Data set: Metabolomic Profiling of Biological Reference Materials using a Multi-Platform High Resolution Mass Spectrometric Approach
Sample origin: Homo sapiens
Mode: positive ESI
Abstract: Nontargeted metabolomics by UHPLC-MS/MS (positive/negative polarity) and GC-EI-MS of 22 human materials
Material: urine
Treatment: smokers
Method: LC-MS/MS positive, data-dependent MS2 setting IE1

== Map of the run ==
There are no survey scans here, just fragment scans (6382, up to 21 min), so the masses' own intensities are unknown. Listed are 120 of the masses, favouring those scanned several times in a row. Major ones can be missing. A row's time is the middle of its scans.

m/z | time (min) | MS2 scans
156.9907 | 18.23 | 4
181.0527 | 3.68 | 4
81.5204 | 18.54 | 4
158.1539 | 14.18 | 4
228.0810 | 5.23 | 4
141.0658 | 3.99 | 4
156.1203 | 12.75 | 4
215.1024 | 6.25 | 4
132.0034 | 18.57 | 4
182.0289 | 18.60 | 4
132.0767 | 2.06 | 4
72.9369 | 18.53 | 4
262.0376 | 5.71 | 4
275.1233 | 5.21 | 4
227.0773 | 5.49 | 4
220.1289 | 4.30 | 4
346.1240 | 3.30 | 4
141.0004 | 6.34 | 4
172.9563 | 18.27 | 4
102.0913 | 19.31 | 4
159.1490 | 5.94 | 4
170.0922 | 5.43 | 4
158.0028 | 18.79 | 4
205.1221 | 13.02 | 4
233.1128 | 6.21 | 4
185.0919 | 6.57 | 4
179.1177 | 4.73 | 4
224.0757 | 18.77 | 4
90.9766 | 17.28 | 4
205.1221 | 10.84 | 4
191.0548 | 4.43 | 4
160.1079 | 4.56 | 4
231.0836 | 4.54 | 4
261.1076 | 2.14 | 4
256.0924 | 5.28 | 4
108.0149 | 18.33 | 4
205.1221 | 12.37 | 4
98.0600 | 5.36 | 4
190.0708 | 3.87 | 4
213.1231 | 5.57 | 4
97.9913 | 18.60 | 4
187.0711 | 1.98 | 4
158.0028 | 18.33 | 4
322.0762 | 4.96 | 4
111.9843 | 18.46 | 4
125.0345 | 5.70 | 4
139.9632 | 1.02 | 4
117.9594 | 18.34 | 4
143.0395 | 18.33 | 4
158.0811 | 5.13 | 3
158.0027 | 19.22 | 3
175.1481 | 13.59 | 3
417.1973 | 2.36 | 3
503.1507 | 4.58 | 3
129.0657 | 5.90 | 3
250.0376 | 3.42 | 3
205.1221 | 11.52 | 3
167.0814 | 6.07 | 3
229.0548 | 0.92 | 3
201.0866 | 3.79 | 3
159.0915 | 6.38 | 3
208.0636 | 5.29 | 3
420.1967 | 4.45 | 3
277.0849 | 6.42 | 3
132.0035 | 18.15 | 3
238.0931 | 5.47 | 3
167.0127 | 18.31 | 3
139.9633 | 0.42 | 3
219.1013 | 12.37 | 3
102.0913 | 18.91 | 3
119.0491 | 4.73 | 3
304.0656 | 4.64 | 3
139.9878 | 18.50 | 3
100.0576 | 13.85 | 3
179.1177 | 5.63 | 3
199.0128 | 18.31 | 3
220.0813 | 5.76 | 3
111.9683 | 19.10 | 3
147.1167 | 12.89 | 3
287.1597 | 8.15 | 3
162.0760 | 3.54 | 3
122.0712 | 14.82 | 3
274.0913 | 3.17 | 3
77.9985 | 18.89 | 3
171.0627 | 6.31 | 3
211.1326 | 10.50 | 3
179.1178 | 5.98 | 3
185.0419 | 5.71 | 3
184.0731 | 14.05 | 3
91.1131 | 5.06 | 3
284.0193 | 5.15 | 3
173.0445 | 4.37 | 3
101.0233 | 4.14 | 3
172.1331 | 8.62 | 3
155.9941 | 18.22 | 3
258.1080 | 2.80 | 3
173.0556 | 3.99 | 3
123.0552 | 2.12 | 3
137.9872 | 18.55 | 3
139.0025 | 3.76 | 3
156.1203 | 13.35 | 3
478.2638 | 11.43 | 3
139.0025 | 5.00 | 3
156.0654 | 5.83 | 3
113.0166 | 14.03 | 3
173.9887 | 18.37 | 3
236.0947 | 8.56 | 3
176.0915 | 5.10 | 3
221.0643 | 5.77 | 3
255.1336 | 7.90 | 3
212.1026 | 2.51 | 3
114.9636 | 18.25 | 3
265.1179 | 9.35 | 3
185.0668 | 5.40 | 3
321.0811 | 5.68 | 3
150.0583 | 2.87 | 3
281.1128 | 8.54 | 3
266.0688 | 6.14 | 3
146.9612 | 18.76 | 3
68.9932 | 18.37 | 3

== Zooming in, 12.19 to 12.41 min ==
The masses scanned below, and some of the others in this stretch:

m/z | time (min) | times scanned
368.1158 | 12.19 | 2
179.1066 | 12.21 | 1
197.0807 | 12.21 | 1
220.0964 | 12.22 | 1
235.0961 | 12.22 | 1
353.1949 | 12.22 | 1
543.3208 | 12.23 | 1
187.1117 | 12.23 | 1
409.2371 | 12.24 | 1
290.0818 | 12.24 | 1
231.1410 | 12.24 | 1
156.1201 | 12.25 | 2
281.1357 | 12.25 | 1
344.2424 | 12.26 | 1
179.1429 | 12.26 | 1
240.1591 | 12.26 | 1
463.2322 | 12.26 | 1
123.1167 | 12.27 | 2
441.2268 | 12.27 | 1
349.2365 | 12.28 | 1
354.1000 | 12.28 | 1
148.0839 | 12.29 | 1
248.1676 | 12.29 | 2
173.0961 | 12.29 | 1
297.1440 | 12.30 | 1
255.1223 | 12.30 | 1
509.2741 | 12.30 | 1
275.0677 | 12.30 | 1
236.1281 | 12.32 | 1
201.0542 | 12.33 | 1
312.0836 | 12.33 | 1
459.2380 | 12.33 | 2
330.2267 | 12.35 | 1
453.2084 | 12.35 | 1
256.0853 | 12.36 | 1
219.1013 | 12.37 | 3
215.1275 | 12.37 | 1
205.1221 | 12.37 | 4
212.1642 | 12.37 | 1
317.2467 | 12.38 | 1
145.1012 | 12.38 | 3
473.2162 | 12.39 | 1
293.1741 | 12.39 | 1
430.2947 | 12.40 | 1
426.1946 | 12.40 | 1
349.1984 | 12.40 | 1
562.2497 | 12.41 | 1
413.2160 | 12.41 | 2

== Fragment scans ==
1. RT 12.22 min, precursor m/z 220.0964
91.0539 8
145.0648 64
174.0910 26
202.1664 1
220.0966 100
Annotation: The ion is C12H14NO3+.
Peak assignments: 91.0539 C7H7+ loss of C5H7NO3; 145.0648 C10H9O+ loss of C2H5NO2; 174.0910 C11H12NO+ loss of CH2O2; 220.0966 C12H14NO3+ (precursor)

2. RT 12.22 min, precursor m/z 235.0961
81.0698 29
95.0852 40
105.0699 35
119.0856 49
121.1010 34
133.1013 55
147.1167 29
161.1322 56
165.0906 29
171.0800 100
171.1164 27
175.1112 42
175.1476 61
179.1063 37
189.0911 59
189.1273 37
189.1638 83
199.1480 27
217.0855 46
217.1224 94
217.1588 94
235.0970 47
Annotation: The ion is C13H15O4+.
Peak assignments: 81.0698 C6H9+ loss of C7H6O4; 95.0852 C7H11+ loss of C6H4O4; 105.0699 C8H9+ loss of C5H6O4; 119.0856 C9H11+ loss of C4H4O4; 121.1010 C9H13+ loss of C4H2O4; 133.1013 C10H13+ loss of C3H2O4; 147.1167 C11H15+ loss of C2O4; 165.0906 C10H13O2+ loss of C3H2O2; 171.0800 C12H11O+ loss of CH2O2 + H2O; 179.1063 C11H15O2+ loss of C2O2; 189.0911 C12H13O2+ loss of CH2O2; 217.0855 C13H13O3+ loss of H2O; 235.0970 C13H15O4+ (precursor)

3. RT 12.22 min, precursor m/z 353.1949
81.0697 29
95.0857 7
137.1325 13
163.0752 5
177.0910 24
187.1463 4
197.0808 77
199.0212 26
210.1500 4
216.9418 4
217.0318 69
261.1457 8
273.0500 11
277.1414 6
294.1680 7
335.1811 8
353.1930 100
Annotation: Low-mass fragments fit 137.1325 C10H17+, 95.0857 C7H11+, 81.0697 C6H9+.

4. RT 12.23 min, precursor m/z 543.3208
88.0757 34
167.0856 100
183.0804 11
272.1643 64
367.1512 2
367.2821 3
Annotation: Best ion formula, uncertain: C34H43N2O4+. Class: Benzene and substituted derivatives.
Peak assignments: 88.0757 C4H10NO+; 167.0856 C13H11+; 183.0804 C13H11O+; 272.1643 C17H22NO2+

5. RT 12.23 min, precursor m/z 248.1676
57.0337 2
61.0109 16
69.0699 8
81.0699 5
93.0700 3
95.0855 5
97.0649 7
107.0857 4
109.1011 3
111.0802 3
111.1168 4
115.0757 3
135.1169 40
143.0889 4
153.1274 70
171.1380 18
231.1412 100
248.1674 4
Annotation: The ion is C12H26NO2S+.
Peak assignments: 61.0109 C2H5S+ loss of C10H21NO2; 69.0699 C5H9+ loss of C7H17NO2S; 81.0699 C6H9+; 95.0855 C7H11+; 97.0649 C6H9O+; 111.1168 C8H15+ loss of C4H11NO2S; 135.1169 C10H15+; 143.0889 C8H15S+ loss of C4H11NO2; 153.1274 C10H17O+; 171.1380 C10H19O2+ loss of C2H7NS; 231.1412 C12H23O2S+ loss of NH3; 248.1674 C12H26NO2S+ (precursor)

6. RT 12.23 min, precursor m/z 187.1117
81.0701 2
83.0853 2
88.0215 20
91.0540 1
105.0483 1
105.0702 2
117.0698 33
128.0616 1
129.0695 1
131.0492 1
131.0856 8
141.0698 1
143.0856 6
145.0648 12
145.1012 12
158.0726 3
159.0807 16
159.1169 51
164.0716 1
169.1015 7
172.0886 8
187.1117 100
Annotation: The ion is C13H15O+.
Peak assignments: 81.0701 C6H9+ loss of C7H6O; 83.0853 C6H11+ loss of C7H4O; 105.0702 C8H9+ loss of C5H6O; 117.0698 C9H9+ loss of C4H6O; 131.0856 C10H11+ loss of C3H4O; 143.0856 C11H11+ loss of C2H4O; 145.0648 C10H9O+ loss of C3H6; 145.1012 C11H13+ loss of C2H2O; 159.0807 C11H11O+ loss of C2H4; 159.1169 C12H15+ loss of CO; 169.1015 C13H13+ loss of H2O; 172.0886 C12H12O+•; 187.1117 C13H15O+ (precursor)

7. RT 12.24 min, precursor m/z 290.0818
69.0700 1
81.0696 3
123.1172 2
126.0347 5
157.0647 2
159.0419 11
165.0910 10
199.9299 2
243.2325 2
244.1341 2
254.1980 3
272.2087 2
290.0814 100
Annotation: Best ion formula, uncertain: C13H17NNaO3S+.
Peak assignments: 69.0700 C5H9+; 81.0696 C6H9+; 123.1172 C9H15+ loss of C4H2NNaO3S; 157.0647 C11H9O+; 159.0419 C8H8NaO2+ loss of C5H9NOS; 165.0910 C10H13O2+ loss of C3H4NNaOS; 290.0814 C13H17NNaO3S+ (precursor)
Chance of each structure for C13H17NO3S [M+Na]+: N-phenylacetyl-methionine, CSCCC(NC(=O)Cc1ccccc1)C(=O)O, p=0.13; none of these, p=0.87

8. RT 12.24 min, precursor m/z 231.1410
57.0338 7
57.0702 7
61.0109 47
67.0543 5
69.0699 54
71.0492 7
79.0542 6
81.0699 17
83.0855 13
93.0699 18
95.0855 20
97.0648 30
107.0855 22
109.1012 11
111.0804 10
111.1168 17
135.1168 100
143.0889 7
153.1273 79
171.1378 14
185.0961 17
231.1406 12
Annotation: The ion is C12H23O2S+.
Peak assignments: 57.0338 C3H5O+ loss of C9H18OS; 57.0702 C4H9+ loss of C8H14O2S; 61.0109 C2H5S+ loss of C10H18O2; 67.0543 C5H7+ loss of C7H16O2S; 69.0699 C5H9+ loss of C7H14O2S; 71.0492 C4H7O+ loss of C8H16OS; 79.0542 C6H7+; 81.0699 C6H9+ loss of C6H14O2S; 83.0855 C6H11+ loss of C6H12O2S; 93.0699 C7H9+; 95.0855 C7H11+ loss of C5H12O2S; 97.0648 C6H9O+ loss of C6H14OS; 107.0855 C8H11+; 109.1012 C8H13+ loss of C4H10O2S; 111.0804 C7H11O+ loss of C5H12OS; 111.1168 C8H15+ loss of C4H8O2S; 135.1168 C10H15+; 143.0889 C8H15S+ loss of C4H8O2; 153.1273 C10H17O+ loss of C2H6OS; 171.1378 C10H19O2+ loss of C2H4S; 231.1406 C12H23O2S+ (precursor)

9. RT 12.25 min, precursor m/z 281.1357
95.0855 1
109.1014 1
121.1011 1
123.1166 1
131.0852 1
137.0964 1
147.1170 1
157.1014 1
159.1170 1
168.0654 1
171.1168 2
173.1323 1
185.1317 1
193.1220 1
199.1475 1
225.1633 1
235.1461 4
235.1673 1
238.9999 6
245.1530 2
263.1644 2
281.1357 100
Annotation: Best ion formula, uncertain: C13H22NaO5+. The call may need more than this one scan.

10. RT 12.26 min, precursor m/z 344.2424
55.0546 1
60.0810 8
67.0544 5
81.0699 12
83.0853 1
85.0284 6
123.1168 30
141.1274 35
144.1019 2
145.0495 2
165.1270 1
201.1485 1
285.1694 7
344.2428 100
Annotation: The ion is C18H34NO5+.
Peak assignments: 60.0810 C3H10N+; 67.0544 C5H7+; 81.0699 C6H9+; 85.0284 C4H5O2+; 123.1168 C9H15+; 141.1274 C9H17O+; 144.1019 C7H14NO2+; 145.0495 C6H9O4+ loss of C12H25NO; 285.1694 C15H25O5+ loss of C3H9N; 344.2428 C18H34NO5+ (precursor)

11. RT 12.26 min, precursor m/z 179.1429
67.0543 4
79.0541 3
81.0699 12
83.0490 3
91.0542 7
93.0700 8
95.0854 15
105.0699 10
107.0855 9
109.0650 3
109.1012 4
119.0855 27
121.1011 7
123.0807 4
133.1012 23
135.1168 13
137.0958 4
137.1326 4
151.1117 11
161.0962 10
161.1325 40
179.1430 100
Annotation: The ion is C12H19O+.
Peak assignments: 67.0543 C5H7+ loss of C7H12O; 79.0541 C6H7+ loss of C6H12O; 81.0699 C6H9+ loss of C6H10O; 83.0490 C5H7O+ loss of C7H12; 91.0542 C7H7+ loss of C5H12O; 93.0700 C7H9+ loss of C5H10O; 95.0854 C7H11+ loss of C5H8O; 105.0699 C8H9+ loss of C4H10O; 107.0855 C8H11+ loss of C4H8O; 109.0650 C7H9O+ loss of C5H10; 109.1012 C8H13+ loss of C4H6O; 119.0855 C9H11+ loss of C3H8O; 121.1011 C9H13+ loss of C3H6O; 123.0807 C8H11O+ loss of C4H8; 133.1012 C10H13+ loss of C2H6O; 135.1168 C10H15+ loss of C2H4O; 137.0958 C9H13O+ loss of C3H6; 137.1326 C10H17+ loss of C2H2O; 151.1117 C10H15O+ loss of C2H4; 161.1325 C12H17+ loss of H2O; 179.1430 C12H19O+ (precursor)

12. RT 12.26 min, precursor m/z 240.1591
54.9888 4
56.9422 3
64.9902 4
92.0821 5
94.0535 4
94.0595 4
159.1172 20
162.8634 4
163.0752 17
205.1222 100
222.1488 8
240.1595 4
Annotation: Likely 2-Hydroxyibuprofen, CC(C(=O)O)c1ccc(CC(C)(C)O)cc1 (C13H18O3, [M+NH4]+). Class: Phenylpropanoic acids.
Peak assignments: 159.1172 C12H15+; 163.0752 C10H11O2+ (piece *Cc1ccc(C(C)C(=O)O)cc1); 205.1222 C13H17O2+ loss of H2O + NH3; 222.1488 C13H20NO2+ loss of H2O; 240.1595 C13H22NO3+ (precursor)
Chance of each structure for C13H18O3 [M+NH4]+: 2-Hydroxyibuprofen, CC(C(=O)O)c1ccc(CC(C)(C)O)cc1, p=0.78; none of these, p=0.22

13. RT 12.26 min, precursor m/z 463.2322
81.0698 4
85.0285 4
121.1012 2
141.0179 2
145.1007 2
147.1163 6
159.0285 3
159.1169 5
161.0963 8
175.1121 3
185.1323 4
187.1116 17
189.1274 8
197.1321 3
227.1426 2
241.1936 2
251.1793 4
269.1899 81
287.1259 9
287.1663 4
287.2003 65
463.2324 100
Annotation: The ion is C25H35O8+.
Peak assignments: 81.0698 C6H9+; 85.0285 C4H5O2+; 147.1163 C11H15+; 159.1169 C12H15+; 161.0963 C11H13O+; 185.1323 C14H17+; 187.1116 C13H15O+; 189.1274 C13H17O+; 251.1793 C19H23+; 269.1899 C19H25O+ loss of C6H10O7; 287.2003 C19H27O2+ loss of C6H8O6; 463.2324 C25H35O8+ (precursor)
Chance of each structure for C25H34O8 [M+H]+: 6-dehydrotestosterone 17-glucosiduronic acid, CC12CCC(=O)C=C1C=CC1C2CCC2(C)C(OC3OC(C(=O)O)C(O)C(O)C3O)CCC12, p=0.15; CC12CCC3C(CC=C4C=C(OC5OC(C(=O)O)C(O)C(O)C5O)CCC43C)C1CCC2=O, p=0.07; none of these, p=0.78

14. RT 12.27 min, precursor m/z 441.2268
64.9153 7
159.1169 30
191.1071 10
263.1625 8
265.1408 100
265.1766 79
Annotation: Best ion formula, uncertain: C21H38NaO6S+. This ion alone may not settle the call.
Peak assignments: 159.1169 C12H15+; 191.1071 C12H15O2+; 263.1625 C14H24NaO3+ loss of C7H14O3S; 265.1408 C13H22NaO4+ loss of C8H16O2S; 265.1766 C14H26NaO3+ loss of C7H12O3S

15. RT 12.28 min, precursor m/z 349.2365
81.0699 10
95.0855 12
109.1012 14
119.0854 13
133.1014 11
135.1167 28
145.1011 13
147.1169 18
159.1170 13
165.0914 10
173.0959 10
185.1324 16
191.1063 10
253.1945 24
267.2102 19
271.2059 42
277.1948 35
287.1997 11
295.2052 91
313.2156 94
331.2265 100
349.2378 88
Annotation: The ion is C21H33O4+. Class: Steroids and steroid derivatives.
Peak assignments: 81.0699 C6H9+; 95.0855 C7H11+; 109.1012 C8H13+; 119.0854 C9H11+; 133.1014 C10H13+; 135.1167 C10H15+; 145.1011 C11H13+; 147.1169 C11H15+; 159.1170 C12H15+ loss of C9H18O4; 165.0914 C10H13O2+ loss of C11H20O2; 173.0959 C12H13O+ loss of C9H20O3; 185.1324 C14H17+ loss of C7H16O4; 191.1063 C12H15O2+ loss of C9H18O2; 253.1945 C19H25+; 267.2102 C20H27+; 271.2059 C19H27O+ loss of C2H6O3; 277.1948 C21H25+; 287.1997 C19H27O2+ loss of C2H6O2; 295.2052 C21H27O+ loss of 3 H2O; 313.2156 C21H29O2+ loss of 2 H2O; 331.2265 C21H31O3+ loss of H2O; 349.2378 C21H33O4+ (precursor)

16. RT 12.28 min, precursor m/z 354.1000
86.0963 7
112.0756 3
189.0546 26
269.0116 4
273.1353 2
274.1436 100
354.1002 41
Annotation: C16H20NO6S+; most likely C16H19NO6S as [M+H]+. No structure assigned.
Peak assignments: 86.0963 C5H12N+; 189.0546 C11H9O3+ loss of C5H11NO3S; 274.1436 C16H20NO3+ loss of SO3; 354.1002 C16H20NO6S+ (precursor)
Chance of each structure for C16H19NO6S [M+H]+: O=C(C=CC=Cc1ccc(OS(=O)(=O)O)c(O)c1)N1CCCCC1 (in silico), p=0.08; O=C(C=CC=Cc1ccc(O)c(OS(=O)(=O)O)c1)N1CCCCC1 (in silico), p=0.07; none of these, p=0.85

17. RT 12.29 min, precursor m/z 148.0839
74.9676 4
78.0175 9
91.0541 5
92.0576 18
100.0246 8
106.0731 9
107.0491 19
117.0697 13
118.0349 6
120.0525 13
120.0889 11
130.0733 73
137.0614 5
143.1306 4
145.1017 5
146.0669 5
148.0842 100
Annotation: Neutral losses: H2O to 130.0733, CO to 120.0889, C2H4 to 120.0525, C2H2O to 106.0731.

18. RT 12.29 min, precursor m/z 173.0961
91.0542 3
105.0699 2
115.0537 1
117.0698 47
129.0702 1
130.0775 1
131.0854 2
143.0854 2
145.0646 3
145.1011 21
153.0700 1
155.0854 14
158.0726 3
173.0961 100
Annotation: Level 3: related to the [M+H]+ ion of 4-Phenyl-3-buten-2-one, CC(=O)C=Cc1ccccc1, with +C2H2 (+26.0157 Da). Ion C12H13O+, neutral C12H12O. Probably C2H2 more (two carbons and a double bond); the site is not known. The scaffold is a hypothesis.
Peak assignments: 91.0542 C7H7+ loss of C5H6O; 105.0699 C8H9+ loss of C4H4O; 115.0537 C9H7+ loss of C3H6O; 117.0698 C9H9+ loss of C3H4O; 129.0702 C10H9+ loss of C2H4O; 131.0854 C10H11+ loss of C2H2O; 143.0854 C11H11+ loss of CH2O; 145.0646 C10H9O+ loss of C2H4; 145.1011 C11H13+ loss of CO; 155.0854 C12H11+ loss of H2O; 173.0961 C12H13O+ (precursor)

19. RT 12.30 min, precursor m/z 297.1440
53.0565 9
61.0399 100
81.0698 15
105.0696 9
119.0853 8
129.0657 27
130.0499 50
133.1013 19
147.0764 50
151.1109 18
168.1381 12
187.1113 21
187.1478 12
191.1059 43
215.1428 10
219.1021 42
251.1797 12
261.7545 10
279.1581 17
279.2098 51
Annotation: Low-mass fragments fit 168.1381 C10H18NO+, 147.0764 C5H11N2O3+, 133.1013 C10H13+, 130.0499 C5H8NO3+, 129.0657 C5H9N2O2+, 119.0853 C9H11+, 105.0696 C8H9+, 81.0698 C6H9+.

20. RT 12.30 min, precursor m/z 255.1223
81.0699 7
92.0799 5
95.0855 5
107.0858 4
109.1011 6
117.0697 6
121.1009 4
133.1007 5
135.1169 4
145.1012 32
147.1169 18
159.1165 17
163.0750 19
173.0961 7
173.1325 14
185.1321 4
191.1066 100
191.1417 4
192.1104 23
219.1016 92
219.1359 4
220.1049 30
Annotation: Best ion formula, uncertain: C13H19O5+.
Peak assignments: 81.0699 C6H9+ loss of C7H10O5; 95.0855 C7H11+ loss of C6H8O5; 107.0858 C8H11+ loss of C5H8O5; 109.1011 C8H13+ loss of C5H6O5; 117.0697 C9H9+ loss of C4H10O5; 121.1009 C9H13+ loss of C4H6O5; 133.1007 C10H13+ loss of C3H6O5; 135.1169 C10H15+ loss of C3H4O5; 145.1012 C11H13+ loss of C2H6O5; 147.1169 C11H15+ loss of C2H4O5; 159.1165 C12H15+ loss of CH4O5; 163.0750 C10H11O2+ loss of C3H8O3; 173.0961 C12H13O+; 191.1066 C12H15O2+ loss of CH2O2 + H2O; 219.1016 C13H15O3+ loss of 2 H2O

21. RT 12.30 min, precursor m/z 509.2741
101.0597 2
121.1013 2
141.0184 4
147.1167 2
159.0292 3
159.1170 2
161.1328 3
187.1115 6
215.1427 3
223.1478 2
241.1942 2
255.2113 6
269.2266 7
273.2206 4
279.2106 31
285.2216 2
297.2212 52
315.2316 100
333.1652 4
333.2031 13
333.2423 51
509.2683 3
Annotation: Best ion formula, uncertain: C27H41O9+.
Peak assignments: 187.1115 C13H15O+; 255.2113 C19H27+; 269.2266 C20H29+; 279.2106 C21H27+; 297.2212 C21H29O+; 315.2316 C21H31O2+ loss of C6H10O7; 333.2423 C21H33O3+ loss of C6H8O6; 509.2683 C27H41O9+ (precursor)

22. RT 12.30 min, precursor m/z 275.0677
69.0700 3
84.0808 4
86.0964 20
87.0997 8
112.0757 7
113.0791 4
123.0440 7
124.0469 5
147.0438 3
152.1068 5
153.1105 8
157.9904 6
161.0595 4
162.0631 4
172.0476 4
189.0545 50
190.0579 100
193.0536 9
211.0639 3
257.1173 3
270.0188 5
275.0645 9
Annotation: Low-mass fragments fit 152.1068 C9H14NO+, 123.0440 C7H7O2+, 112.0757 C6H10NO+, 86.0964 C5H12N+. Commonly read as 86.0964 (leucine or isoleucine immonium), though other structures fit.

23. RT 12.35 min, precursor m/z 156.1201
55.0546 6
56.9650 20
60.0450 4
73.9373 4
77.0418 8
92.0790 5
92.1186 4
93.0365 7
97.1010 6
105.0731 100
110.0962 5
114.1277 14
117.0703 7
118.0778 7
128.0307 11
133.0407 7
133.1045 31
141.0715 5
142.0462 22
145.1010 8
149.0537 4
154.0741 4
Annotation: Unassigned.

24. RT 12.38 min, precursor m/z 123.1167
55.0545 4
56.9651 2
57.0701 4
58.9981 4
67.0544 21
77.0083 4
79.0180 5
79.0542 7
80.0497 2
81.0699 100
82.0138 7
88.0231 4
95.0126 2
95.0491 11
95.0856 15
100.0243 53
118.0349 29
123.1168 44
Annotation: Best ion formula, uncertain: C9H15+.
Peak assignments: 55.0545 C4H7+ loss of C5H8; 57.0701 C4H9+ loss of C5H6; 67.0544 C5H7+ loss of C4H8; 79.0542 C6H7+ loss of C3H8; 81.0699 C6H9+ loss of C3H6; 95.0856 C7H11+ loss of C2H4; 123.1168 C9H15+ (precursor)

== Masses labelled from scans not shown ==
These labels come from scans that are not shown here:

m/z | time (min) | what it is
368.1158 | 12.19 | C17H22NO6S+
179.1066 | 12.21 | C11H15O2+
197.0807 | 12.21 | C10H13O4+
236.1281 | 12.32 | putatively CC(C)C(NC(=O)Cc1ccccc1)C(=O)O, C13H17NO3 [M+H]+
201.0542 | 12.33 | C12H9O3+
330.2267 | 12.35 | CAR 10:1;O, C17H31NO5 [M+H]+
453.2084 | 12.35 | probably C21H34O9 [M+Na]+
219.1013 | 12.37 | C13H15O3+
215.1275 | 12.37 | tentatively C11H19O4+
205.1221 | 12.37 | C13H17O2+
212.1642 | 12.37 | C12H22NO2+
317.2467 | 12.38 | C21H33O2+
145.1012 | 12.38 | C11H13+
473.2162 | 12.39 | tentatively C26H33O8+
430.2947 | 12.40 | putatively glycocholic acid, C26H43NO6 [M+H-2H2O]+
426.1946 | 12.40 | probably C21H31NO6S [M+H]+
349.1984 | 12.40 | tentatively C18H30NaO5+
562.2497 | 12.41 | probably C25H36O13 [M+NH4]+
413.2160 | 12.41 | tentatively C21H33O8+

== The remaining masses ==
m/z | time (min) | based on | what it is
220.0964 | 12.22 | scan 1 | C12H14NO3+
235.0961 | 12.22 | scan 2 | C13H15O4+
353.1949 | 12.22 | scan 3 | not assigned
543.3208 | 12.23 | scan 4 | tentatively C34H43N2O4+
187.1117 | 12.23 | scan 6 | C13H15O+
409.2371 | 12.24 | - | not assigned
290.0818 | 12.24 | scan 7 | tentatively C13H17NNaO3S+
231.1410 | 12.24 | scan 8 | C12H23O2S+
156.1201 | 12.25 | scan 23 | not assigned
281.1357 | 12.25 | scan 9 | tentatively C13H22NaO5+
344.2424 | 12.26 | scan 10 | C18H34NO5+
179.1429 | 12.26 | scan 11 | C12H19O+
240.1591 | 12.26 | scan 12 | likely 2-Hydroxyibuprofen, C13H18O3 [M+NH4]+
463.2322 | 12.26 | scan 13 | C25H35O8+
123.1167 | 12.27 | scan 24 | tentatively C9H15+
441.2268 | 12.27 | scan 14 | tentatively C21H38NaO6S+
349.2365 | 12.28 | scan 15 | C21H33O4+
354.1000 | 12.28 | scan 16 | probably C16H19NO6S [M+H]+
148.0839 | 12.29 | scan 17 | not assigned
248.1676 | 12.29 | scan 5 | C12H26NO2S+
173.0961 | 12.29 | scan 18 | probably C12H12O [M+H]+
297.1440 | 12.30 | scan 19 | not assigned
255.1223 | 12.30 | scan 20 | tentatively C13H19O5+
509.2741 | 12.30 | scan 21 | tentatively C27H41O9+
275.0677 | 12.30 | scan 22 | not assigned
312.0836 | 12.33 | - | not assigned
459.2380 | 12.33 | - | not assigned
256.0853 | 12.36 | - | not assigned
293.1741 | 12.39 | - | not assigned